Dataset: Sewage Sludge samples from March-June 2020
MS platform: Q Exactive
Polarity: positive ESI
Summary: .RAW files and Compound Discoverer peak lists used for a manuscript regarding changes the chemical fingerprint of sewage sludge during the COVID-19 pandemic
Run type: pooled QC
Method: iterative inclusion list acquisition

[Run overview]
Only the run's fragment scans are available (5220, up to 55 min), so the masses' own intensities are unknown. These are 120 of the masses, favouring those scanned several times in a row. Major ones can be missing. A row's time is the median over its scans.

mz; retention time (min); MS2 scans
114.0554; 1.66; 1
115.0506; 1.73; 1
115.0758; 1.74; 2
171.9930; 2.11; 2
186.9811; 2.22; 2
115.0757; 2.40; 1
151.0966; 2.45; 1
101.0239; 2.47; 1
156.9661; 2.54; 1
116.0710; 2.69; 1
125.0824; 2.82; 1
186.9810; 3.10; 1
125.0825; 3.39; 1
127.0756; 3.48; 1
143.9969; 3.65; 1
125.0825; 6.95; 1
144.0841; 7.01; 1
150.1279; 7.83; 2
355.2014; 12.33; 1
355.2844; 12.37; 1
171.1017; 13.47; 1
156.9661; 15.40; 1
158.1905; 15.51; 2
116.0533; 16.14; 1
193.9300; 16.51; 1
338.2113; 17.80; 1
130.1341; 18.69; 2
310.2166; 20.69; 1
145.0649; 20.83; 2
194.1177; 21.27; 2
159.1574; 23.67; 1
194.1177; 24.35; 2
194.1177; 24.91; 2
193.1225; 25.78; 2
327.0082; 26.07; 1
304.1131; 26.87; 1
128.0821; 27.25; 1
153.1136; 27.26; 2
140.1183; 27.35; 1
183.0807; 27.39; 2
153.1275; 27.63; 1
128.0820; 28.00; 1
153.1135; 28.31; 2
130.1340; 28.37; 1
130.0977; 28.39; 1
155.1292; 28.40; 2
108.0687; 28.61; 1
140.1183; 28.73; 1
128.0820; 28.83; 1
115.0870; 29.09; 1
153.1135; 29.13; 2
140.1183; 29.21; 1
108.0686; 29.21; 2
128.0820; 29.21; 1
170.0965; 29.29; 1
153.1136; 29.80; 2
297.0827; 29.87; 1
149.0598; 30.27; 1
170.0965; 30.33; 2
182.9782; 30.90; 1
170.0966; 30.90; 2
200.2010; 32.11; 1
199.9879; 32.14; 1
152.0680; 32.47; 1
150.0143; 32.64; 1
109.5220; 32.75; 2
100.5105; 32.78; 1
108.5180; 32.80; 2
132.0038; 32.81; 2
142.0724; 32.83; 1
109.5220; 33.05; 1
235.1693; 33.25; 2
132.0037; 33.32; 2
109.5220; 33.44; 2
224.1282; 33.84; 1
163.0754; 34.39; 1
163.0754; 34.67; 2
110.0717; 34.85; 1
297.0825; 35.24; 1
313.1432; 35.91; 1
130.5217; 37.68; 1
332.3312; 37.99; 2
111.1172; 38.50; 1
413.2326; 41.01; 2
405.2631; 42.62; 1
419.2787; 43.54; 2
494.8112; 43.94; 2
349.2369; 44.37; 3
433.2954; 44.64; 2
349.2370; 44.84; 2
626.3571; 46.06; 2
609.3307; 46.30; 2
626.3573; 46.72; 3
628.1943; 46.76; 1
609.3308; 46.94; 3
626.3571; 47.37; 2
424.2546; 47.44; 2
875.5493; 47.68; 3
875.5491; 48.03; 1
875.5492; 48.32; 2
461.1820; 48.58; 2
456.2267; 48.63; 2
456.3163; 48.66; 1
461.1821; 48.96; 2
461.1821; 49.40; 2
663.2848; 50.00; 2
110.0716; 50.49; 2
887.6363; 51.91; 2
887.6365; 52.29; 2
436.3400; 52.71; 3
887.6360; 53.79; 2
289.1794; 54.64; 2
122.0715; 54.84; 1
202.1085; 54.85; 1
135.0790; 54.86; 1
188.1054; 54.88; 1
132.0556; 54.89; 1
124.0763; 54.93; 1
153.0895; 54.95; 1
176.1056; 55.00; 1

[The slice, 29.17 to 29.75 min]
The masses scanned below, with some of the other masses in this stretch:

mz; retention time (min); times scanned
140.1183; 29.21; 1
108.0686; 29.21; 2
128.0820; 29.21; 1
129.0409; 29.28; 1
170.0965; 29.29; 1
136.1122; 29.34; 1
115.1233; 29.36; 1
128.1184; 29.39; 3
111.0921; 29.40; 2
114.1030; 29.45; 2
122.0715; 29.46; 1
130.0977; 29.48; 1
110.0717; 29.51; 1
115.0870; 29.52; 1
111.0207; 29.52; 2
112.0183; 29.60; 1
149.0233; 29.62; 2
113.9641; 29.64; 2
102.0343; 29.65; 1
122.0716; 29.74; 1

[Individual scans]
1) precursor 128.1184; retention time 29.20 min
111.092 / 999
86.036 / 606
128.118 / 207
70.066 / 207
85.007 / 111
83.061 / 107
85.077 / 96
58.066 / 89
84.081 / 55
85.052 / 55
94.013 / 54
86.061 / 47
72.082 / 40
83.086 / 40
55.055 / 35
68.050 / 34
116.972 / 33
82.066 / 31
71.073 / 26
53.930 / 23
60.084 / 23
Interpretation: Ion formula C6H14N3+; adduct and structure open. Estimated probability 0.99.
Peak assignments: 58.066 C3H8N+; 70.066 C4H8N+; 72.082 C4H10N+; 83.061 C4H7N2+; 84.081 C5H10N+; 85.077 C4H9N2+; 111.092 C6H11N2+; 128.118 C6H14N3+ (precursor)
Possible structures for C6H13N3 [M+H]+ (probability): 3-(3-aminopropylamino)propanenitrile, N#CCCNCCCN, p=0.12; (2-methyl-1,4,5,6-tetrahydropyrimidin-6-yl)methanamine, CC1=NCCC(CN)N1, p=0.04; none of these, p=0.84

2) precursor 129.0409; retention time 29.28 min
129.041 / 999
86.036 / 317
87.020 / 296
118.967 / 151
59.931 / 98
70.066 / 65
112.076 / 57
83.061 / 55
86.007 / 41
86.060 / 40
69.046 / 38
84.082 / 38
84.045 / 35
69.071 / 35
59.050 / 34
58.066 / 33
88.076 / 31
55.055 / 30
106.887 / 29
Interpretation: Tentatively Terbuthylazine-TP MT24 (LM1), Nc1nc(O)nc(O)n1 or a related isomer (C3H4N4O2, [M+H]+).

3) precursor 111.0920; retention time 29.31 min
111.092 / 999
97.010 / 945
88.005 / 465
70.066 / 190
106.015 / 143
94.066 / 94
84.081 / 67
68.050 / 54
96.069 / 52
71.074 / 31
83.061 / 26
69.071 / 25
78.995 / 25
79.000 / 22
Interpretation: Ion formula probably C6H11N2+. The call may need more than this one scan. Some main peaks are unassigned, so the spectrum may be mixed.

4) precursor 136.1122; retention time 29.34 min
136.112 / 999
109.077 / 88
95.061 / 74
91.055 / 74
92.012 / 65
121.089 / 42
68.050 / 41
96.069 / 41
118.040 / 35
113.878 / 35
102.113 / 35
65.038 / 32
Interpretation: Ion formula probably C9H14N+.

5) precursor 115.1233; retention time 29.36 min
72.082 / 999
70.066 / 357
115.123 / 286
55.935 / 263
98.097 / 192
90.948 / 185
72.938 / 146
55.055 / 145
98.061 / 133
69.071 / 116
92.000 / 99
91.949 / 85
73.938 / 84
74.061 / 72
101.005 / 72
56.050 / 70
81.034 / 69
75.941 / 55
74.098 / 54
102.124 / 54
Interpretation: Likely formula C6H14N2 ([M+H]+, ion C6H15N2+). Estimated probability 0.84.
Peak assignments: 55.055 C4H7+; 56.050 C3H6N+; 69.071 C5H9+; 70.066 C4H8N+; 72.082 C4H10N+; 98.097 C6H12N+; 115.123 C6H15N2+ (precursor)

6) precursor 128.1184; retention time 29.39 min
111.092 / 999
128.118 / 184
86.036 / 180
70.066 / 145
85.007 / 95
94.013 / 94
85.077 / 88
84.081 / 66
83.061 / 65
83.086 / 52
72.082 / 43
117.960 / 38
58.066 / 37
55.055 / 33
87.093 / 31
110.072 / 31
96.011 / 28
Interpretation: Ion formula C6H14N3+; adduct and structure open. Estimated probability 0.99.
Peak assignments: 70.066 C4H8N+; 72.082 C4H10N+; 83.061 C4H7N2+; 84.081 C5H10N+; 85.077 C4H9N2+; 111.092 C6H11N2+; 128.118 C6H14N3+ (precursor)
Possible structures for C6H13N3 [M+H]+ (probability): 3-(3-aminopropylamino)propanenitrile, N#CCCNCCCN, p=0.12; (2-methyl-1,4,5,6-tetrahydropyrimidin-6-yl)methanamine, CC1=NCCC(CN)N1, p=0.04; none of these, p=0.84

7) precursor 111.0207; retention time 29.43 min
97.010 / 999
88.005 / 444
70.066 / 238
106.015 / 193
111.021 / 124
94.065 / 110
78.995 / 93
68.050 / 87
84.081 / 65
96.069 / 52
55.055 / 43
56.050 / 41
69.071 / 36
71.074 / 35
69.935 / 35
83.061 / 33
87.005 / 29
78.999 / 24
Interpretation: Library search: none. No formula scored well.

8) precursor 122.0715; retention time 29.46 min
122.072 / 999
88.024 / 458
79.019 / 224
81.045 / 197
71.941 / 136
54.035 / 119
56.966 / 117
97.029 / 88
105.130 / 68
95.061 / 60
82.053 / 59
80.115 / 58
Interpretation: Ion formula probably C6H8N3+. The call may need more than this one scan.

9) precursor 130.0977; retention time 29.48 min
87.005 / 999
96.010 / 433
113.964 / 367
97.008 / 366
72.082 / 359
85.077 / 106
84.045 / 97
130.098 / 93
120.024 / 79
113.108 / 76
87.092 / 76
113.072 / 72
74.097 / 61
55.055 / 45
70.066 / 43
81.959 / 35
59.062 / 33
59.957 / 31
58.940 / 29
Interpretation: Ion formula probably C5H12N3O+. Some main peaks are unassigned, so the spectrum may be mixed.

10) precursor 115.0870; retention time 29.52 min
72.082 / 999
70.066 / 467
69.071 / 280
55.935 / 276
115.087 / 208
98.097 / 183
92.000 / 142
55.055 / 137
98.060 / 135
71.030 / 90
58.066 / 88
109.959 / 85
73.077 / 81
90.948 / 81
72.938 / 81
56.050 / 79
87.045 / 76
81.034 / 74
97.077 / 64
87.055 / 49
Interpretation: Likely formula C5H10N2O ([M+H]+, ion C5H11N2O+). Estimated probability 0.80.
Peak assignments: 55.055 C4H7+; 56.050 C3H6N+; 58.066 C3H8N+; 70.066 C4H8N+; 72.082 C4H10N+; 73.077 C3H9N2+; 87.055 C3H7N2O+; 97.077 C5H9N2+; 98.060 C5H8NO+; 115.087 C5H11N2O+ (precursor)

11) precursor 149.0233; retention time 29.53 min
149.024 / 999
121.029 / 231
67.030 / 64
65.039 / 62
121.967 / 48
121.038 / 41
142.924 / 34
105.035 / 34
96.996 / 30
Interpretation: Ion formula C8H5O3+; adduct and structure open. Estimated probability 1.00.
Peak assignments: 65.039 C5H5+; 105.035 C7H5O+; 121.029 C7H5O2+; 149.024 C8H5O3+ (precursor)

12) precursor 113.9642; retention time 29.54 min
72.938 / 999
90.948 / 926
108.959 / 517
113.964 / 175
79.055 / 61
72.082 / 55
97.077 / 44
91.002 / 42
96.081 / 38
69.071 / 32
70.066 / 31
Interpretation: Probably not a sample metabolite as such: iron adduct ion, FeC2H4NO+. Estimated probability 0.97.

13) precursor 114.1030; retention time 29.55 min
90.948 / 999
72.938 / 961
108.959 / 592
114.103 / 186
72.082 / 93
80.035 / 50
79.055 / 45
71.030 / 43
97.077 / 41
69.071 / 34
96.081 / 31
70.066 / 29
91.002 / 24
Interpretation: Ion formula probably C5H12N3+. Some main peaks are unassigned, so the spectrum may be mixed.

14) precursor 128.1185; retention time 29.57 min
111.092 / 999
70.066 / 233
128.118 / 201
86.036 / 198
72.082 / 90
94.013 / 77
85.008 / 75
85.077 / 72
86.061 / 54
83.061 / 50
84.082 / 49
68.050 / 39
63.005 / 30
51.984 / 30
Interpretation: Ion formula C6H14N3+; adduct and structure open. Estimated probability 0.99.
Peak assignments: 70.066 C4H8N+; 72.082 C4H10N+; 83.061 C4H7N2+; 84.082 C5H10N+; 85.077 C4H9N2+; 111.092 C6H11N2+; 128.118 C6H14N3+ (precursor)
Possible structures for C6H13N3 [M+H]+ (probability): 3-(3-aminopropylamino)propanenitrile, N#CCCNCCCN, p=0.12; (2-methyl-1,4,5,6-tetrahydropyrimidin-6-yl)methanamine, CC1=NCCC(CN)N1, p=0.04; none of these, p=0.84

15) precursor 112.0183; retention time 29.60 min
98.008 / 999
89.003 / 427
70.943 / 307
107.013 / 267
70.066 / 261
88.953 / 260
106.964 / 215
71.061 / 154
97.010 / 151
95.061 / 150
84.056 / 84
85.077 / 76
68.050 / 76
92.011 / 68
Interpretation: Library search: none. No formula scored well.

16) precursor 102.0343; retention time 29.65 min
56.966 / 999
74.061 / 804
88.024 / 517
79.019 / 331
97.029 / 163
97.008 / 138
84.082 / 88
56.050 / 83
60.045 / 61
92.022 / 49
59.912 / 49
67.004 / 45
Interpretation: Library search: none. No formula scored well.

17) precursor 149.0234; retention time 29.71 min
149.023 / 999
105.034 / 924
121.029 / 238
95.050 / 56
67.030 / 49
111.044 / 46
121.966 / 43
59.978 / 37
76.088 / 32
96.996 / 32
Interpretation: Ion formula C8H5O3+; adduct and structure open. Estimated probability 1.00.
Peak assignments: 105.034 C7H5O+; 121.029 C7H5O2+; 149.023 C8H5O3+ (precursor)

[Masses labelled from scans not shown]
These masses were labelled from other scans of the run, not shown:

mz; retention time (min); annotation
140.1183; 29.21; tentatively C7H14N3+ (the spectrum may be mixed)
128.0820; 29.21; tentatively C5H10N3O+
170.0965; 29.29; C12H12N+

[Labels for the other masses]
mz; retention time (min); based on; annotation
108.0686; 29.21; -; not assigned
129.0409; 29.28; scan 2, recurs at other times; tentatively Terbuthylazine-TP MT24 (LM1) or an isomer, C3H4N4O2 [M+H]+ (perhaps background, or a peak's tail)
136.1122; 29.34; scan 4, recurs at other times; tentatively C9H14N+ (perhaps background, or a peak's tail)
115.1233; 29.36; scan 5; probably C6H14N2 [M+H]+
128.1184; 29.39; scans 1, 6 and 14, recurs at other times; C6H14N3+ (perhaps background, or a peak's tail)
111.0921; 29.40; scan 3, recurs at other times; tentatively C6H11N2+ (the spectrum may be mixed) (perhaps background, or a peak's tail)
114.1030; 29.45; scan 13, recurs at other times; tentatively C5H12N3+ (the spectrum may be mixed) (perhaps background, or a peak's tail)
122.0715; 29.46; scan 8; tentatively C6H8N3+
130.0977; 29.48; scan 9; tentatively C5H12N3O+ (the spectrum may be mixed)
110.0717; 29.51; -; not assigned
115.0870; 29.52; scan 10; probably C5H10N2O [M+H]+
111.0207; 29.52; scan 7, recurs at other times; not assigned (perhaps background, or a peak's tail)
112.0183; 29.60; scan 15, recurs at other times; not assigned (perhaps background, or a peak's tail)
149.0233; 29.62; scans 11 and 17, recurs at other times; C8H5O3+ (perhaps background, or a peak's tail)
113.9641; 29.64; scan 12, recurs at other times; probably an iron adduct ion (perhaps background, or a peak's tail)
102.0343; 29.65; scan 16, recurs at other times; not assigned (perhaps background, or a peak's tail)
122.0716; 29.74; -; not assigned